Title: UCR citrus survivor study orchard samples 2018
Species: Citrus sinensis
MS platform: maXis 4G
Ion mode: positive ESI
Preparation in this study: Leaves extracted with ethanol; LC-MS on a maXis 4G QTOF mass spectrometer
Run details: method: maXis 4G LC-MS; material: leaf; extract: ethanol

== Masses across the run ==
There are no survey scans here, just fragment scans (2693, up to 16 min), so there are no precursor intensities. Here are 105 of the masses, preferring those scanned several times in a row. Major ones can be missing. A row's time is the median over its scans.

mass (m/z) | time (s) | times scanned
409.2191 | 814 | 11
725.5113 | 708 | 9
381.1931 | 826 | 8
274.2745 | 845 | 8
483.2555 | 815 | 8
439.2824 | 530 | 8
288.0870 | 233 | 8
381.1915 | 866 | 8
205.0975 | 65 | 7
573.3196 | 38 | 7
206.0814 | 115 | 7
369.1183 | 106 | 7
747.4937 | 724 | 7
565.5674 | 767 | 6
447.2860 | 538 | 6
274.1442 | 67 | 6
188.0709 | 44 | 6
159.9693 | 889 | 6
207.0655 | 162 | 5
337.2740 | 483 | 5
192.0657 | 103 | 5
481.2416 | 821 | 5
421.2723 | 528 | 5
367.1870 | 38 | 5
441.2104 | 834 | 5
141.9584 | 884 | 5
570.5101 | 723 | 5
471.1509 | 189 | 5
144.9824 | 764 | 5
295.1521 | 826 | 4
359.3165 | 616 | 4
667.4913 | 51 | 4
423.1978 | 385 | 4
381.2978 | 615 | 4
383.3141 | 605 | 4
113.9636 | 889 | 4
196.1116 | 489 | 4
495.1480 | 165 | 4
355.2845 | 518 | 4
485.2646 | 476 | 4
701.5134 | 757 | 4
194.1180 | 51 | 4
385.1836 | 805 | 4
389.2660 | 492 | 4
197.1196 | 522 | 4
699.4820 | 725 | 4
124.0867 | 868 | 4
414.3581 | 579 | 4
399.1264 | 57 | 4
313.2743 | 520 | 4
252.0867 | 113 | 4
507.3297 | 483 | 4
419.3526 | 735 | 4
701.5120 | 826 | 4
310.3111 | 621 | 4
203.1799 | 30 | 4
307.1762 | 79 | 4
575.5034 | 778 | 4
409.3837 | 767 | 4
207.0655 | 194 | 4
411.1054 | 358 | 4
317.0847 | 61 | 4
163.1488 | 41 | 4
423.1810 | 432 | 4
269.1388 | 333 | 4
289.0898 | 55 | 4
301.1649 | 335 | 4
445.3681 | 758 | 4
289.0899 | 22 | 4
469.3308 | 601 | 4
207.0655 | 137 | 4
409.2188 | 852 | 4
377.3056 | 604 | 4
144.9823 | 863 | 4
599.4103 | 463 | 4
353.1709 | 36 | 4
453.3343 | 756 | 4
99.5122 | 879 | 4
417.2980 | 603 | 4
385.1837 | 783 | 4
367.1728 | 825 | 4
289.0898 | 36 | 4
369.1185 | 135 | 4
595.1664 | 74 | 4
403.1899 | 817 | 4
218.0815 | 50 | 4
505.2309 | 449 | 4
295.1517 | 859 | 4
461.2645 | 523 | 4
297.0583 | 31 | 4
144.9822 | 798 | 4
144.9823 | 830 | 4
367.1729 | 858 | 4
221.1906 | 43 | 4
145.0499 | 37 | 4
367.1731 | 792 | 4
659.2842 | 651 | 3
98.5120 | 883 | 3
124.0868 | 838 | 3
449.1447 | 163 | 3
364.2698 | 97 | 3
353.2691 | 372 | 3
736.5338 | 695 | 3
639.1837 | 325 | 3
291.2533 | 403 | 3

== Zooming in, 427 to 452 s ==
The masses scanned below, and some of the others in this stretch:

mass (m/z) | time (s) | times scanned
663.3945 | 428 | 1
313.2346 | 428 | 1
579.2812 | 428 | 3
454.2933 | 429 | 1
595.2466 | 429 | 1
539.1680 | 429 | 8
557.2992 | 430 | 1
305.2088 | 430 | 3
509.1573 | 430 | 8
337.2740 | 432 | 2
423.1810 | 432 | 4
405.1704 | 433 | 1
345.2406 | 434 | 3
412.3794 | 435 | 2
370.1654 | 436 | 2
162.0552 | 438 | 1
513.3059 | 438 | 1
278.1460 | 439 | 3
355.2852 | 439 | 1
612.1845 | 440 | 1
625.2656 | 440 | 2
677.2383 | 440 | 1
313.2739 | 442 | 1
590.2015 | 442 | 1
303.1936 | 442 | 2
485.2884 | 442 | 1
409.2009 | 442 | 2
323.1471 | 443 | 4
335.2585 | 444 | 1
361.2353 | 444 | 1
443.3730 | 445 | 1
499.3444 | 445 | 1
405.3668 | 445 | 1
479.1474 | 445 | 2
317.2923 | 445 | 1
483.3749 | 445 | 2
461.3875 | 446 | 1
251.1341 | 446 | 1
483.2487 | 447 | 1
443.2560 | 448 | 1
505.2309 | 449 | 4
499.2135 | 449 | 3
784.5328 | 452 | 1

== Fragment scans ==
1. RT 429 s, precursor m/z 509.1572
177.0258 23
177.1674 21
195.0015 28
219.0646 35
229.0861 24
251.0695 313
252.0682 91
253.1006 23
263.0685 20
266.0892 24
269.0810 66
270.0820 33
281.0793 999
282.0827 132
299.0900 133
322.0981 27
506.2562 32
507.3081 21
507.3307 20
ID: C29H26NaO7+; most likely C29H26O7 as [M+Na]+. No structure assigned. A better scan would help confirm this.
Peaks:
- 251.0695 C16H11O3+
- 269.0810 C16H13O4+
- 281.0793 C15H14NaO4+
- 299.0900 C15H16NaO5+

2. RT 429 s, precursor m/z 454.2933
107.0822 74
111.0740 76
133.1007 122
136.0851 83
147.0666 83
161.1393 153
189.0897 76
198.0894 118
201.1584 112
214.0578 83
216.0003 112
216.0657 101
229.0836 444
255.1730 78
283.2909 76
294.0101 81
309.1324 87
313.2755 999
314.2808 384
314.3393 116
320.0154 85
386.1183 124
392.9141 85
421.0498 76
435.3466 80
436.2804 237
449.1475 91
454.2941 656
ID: Level 3: LPE 16:0 | C21H44NO7P | [M+H]+.
Peaks:
- 133.1007 C10H13+
- 198.0894 C6H17NO4P+
- 229.0836 C7H18O6P+
- 255.1730 C11H28O4P+
- 454.2941 precursor

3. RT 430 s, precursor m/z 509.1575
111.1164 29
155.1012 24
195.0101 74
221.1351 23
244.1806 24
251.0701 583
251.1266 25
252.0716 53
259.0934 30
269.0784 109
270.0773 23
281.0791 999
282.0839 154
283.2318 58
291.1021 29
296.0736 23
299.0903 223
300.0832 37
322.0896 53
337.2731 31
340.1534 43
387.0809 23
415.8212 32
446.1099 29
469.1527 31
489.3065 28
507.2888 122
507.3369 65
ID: C29H26NaO7+; most likely C29H26O7 as [M+Na]+. No structure assigned. A better scan would help confirm this.
Peaks:
- 251.0701 C16H11O3+
- 269.0784 C14H14NaO4+
- 281.0791 C15H14NaO4+
- 299.0903 C15H16NaO5+

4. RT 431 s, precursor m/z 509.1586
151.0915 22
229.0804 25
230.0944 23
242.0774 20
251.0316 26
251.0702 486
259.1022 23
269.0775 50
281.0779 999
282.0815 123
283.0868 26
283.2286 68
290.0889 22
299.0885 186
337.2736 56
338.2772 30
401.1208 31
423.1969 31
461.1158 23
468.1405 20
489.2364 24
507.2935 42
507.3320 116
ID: C29H26NaO7+; most likely C29H26O7 as [M+Na]+. No structure assigned. A better scan would help confirm this.
Peaks:
- 251.0702 C16H11O3+
- 269.0775 C14H14NaO4+
- 281.0779 C15H14NaO4+
- 299.0885 C15H16NaO5+

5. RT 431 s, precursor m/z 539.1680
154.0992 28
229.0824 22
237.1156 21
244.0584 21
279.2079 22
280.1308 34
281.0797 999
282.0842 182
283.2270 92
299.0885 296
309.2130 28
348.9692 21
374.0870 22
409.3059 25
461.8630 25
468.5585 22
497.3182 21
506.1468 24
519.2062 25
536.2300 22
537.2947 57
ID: The ion is C30H28NaO8+.

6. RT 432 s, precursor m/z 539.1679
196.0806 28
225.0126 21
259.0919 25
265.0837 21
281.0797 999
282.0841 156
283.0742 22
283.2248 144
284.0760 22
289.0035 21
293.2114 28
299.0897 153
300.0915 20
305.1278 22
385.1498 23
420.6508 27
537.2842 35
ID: The ion is C30H28NaO8+. A better scan would help confirm this.
Peaks:
- 281.0797 C15H14NaO4+
- 299.0897 C15H16NaO5+

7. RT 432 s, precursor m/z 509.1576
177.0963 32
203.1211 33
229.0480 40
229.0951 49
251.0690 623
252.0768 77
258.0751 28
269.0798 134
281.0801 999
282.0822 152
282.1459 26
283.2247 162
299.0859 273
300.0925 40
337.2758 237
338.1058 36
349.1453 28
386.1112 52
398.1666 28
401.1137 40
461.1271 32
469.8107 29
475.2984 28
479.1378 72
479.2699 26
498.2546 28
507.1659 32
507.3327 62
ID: The ion is C29H26NaO7+. A better scan would help confirm this.

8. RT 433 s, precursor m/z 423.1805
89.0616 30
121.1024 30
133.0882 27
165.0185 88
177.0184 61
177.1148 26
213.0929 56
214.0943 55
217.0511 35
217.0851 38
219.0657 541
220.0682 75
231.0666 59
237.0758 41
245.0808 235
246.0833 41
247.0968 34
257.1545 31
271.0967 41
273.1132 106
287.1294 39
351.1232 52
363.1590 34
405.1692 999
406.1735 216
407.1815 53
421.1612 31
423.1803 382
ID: C25H27O6+; most likely C25H26O6 as [M+H]+. No structure assigned. Likely class: Flavonoids.
Possible structures for C25H26O6 [M+H]+ (probability):
- 0.15 C=C(C)C(O)Cc1cc(C2CC(=O)c3c(O)cc4c(c3O2)C=CC(C)(C)O4)ccc1O (in silico)
- 0.85 other
Peaks:
- 165.0185 C8H5O4+
- 177.0184 C9H5O4+
- 219.0657 C12H11O4+
- 237.0758 C12H13O5+
- 245.0808 C14H13O4+
- 271.0967 C16H15O4+
- 273.1132 C16H17O4+
- 351.1232 C21H19O5+
- 405.1692 C25H25O5+
- 423.1803 precursor

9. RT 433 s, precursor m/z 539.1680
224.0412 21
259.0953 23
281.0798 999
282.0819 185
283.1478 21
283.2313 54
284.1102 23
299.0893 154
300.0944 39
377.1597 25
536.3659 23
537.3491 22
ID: The ion is C30H28NaO8+.

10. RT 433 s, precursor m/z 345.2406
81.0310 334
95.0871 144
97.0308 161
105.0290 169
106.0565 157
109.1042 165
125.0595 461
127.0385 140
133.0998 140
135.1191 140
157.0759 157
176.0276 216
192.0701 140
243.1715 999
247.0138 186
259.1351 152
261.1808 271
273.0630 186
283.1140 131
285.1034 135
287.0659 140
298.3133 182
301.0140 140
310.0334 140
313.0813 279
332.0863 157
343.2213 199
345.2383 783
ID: Best ion formula, uncertain: C20H34NaO3+. Much of the strong signal is not assigned to this ion.

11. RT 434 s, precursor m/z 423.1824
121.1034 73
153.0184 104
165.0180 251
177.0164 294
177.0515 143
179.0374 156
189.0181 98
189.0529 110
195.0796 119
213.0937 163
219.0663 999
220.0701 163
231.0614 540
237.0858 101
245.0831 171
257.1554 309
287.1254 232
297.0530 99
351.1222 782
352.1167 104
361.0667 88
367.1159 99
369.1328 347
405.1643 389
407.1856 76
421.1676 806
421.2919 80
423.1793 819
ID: Best ion formula, uncertain: C25H27O6+.

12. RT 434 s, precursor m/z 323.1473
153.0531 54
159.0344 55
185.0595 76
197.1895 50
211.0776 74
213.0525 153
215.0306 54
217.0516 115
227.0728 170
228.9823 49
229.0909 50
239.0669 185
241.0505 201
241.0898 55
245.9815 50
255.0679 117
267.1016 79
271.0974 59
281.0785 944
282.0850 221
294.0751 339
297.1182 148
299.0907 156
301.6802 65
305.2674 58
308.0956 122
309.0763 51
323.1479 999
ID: Best ion formula, uncertain: C15H24NaO6+. This spectrum alone may not be enough to confirm it. Much of the strong signal is not assigned to this ion.

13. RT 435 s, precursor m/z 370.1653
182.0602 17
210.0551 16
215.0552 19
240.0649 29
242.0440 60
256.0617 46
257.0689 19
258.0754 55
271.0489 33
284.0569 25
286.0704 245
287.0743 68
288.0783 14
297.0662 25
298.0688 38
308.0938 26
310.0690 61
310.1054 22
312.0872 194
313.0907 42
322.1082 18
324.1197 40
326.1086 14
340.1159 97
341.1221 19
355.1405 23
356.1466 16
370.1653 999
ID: C21H24NO5+; most likely C21H23NO5 as [M+H]+. No structure assigned. Likely class: Quinolines and derivatives.
Peaks:
- 182.0602 C12H8NO+
- 210.0551 C13H8NO2+
- 240.0649 C14H10NO3+
- 242.0440 C13H8NO4+
- 258.0754 C14H12NO4+
- 286.0704 C15H12NO5+
- 312.0872 C17H14NO5+
- 322.1082 C19H16NO4+
- 370.1653 precursor

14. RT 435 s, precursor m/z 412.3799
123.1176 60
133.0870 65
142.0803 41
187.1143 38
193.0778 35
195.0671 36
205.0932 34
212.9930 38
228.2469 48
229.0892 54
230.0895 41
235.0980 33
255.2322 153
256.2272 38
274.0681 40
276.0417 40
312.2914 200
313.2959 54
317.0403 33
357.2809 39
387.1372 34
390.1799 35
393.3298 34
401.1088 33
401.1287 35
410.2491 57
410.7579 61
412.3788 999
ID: Best ion formula, uncertain: C25H50NO3+. A better scan would help confirm this.

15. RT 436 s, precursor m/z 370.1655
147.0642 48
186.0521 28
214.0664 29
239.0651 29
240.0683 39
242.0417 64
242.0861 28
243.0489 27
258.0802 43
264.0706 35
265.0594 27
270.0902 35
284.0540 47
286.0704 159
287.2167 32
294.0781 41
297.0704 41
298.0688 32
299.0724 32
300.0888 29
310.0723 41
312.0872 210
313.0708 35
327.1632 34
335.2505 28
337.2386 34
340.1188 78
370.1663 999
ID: Best ion formula, uncertain: C21H24NO5+.

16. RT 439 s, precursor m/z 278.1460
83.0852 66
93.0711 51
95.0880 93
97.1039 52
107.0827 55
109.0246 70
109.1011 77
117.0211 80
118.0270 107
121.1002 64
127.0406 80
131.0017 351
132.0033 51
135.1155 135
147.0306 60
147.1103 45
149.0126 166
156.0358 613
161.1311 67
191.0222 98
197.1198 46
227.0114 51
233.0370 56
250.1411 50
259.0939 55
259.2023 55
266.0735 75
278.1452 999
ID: By mass alone: 109.1011 C8H13+, 83.0852 C6H11+.

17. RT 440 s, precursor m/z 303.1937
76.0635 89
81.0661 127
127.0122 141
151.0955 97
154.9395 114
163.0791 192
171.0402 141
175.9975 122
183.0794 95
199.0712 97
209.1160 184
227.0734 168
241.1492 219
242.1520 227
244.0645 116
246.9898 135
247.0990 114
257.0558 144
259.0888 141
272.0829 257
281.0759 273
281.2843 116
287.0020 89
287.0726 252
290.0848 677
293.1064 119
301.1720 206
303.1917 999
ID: Best ion formula, uncertain: C17H28NaO3+. A better scan would help confirm this. Much of the strong signal is not assigned to this ion.

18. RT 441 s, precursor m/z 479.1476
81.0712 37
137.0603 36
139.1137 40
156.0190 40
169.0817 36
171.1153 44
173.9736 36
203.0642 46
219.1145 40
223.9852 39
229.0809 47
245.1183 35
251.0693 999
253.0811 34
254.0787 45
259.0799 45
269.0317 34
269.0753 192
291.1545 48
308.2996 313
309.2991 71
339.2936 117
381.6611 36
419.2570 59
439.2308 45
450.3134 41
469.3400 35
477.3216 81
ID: The ion is C28H24NaO6+. A better scan would help confirm this.

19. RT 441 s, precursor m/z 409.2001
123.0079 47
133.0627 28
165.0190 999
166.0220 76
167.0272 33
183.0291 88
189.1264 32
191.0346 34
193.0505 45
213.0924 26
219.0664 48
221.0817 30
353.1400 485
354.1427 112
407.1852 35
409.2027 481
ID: C25H29O5+; most likely C25H28O5 as [M+H]+. No structure assigned.
Possible structures for C25H28O5 [M+H]+ (probability):
- 0.15 CC(C)=CCc1cc(C2COc3cc(O)c(CC=C(C)C)c(O)c3C2=O)ccc1O
- 0.07 Euchrenone a16, CC(C)=CCc1c(O)cc(O)c2c1OC(c1ccc3c(c1)CCC(C)(C)O3)CC2=O
- 0.07 Euchrestaflavanone A, CC(C)=CCc1cc(C2CC(=O)c3c(O)cc(O)c(CC=C(C)C)c3O2)ccc1O
- 0.71 other
Peaks:
- 165.0190 C8H5O4+
- 183.0291 C8H7O5+
- 193.0505 C10H9O4+
- 409.2027 precursor

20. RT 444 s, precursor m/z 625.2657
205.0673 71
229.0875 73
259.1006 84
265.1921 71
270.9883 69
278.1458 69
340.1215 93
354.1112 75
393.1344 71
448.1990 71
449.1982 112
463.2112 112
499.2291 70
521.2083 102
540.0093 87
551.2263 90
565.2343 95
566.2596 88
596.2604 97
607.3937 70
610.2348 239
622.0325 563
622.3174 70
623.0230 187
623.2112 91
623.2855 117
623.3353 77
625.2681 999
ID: Best ion formula, uncertain: C35H37N4O7+. A better scan would help confirm this.

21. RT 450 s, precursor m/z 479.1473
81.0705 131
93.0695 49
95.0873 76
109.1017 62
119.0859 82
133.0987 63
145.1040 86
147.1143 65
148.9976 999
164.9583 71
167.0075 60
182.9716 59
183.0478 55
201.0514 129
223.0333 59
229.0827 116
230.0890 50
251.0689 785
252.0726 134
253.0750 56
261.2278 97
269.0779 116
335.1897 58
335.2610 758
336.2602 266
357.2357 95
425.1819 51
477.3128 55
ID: The ion is C28H24NaO6+. A better scan would help confirm this. Much of the strong signal is not assigned to this ion.

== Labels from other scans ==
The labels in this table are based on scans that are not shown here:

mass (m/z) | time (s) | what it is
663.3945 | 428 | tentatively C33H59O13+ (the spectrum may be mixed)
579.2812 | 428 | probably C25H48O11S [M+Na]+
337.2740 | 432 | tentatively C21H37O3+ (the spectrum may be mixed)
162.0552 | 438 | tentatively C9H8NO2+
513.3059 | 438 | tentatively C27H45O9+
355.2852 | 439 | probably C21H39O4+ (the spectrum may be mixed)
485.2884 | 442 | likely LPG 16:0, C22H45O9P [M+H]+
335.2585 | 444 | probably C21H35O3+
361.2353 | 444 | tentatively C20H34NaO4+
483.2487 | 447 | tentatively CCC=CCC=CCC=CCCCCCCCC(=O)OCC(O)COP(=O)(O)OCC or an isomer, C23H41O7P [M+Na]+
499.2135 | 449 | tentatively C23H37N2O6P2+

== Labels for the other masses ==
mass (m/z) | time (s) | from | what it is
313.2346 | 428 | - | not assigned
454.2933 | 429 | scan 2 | LPE 16:0, C21H44NO7P [M+H]+
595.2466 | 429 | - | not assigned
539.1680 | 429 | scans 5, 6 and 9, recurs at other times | probably C30H28NaO8+ (perhaps background, or a peak's tail)
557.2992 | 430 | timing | probably [M+H]+ of the molecule that gives 579.2812 (C25H48O11S)
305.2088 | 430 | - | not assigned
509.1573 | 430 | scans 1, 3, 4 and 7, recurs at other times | probably C29H26O7 [M+Na]+ (perhaps background, or a peak's tail)
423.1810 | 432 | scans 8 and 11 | probably C25H26O6 [M+H]+
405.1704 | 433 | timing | probably [M+H-H2O]+ of the molecule that gives 423.1810 (C25H26O6)
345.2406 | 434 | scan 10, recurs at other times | tentatively C20H34NaO3+ (the spectrum may be mixed) (perhaps background, or a peak's tail)
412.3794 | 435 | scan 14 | tentatively C25H50NO3+
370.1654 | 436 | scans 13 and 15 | probably C21H23NO5 [M+H]+
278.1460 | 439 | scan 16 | not assigned
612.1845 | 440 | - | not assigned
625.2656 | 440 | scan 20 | tentatively C35H37N4O7+
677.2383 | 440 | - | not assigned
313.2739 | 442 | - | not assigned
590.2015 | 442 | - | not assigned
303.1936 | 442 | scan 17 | tentatively C17H28NaO3+ (the spectrum may be mixed)
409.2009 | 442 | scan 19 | probably C25H28O5 [M+H]+
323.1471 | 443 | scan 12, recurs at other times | tentatively C15H24NaO6+ (the spectrum may be mixed) (perhaps background, or a peak's tail)
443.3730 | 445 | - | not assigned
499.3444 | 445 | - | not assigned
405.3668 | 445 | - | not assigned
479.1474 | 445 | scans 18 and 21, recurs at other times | probably C28H24NaO6+ (perhaps background, or a peak's tail)
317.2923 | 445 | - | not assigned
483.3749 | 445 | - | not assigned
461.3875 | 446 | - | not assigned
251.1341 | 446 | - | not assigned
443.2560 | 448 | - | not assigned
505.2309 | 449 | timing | probably [M+2Na-H]+ of the molecule that gives 483.2487 (tentatively CCC=CCC=CCC=CCCCCCCCC(=O)OCC(O)COP(=O)(O)OCC or an isomer)
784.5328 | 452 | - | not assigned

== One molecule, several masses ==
- At 428 s, 2 masses probably come from one molecule, C25H48O11S: 579.2812 [M+Na]+ and 557.2992 [M+H]+.
- At 432 s, 2 masses probably come from one molecule, C25H26O6: 423.1810 [M+H]+ and 405.1704 [M+H-H2O]+.
- At 447 s, 2 masses probably come from one molecule, tentatively CCC=CCC=CCC=CCCCCCCCC(=O)OCC(O)COP(=O)(O)OCC or an isomer (C23H41O7P): 483.2487 [M+Na]+ and 505.2309 [M+2Na-H]+.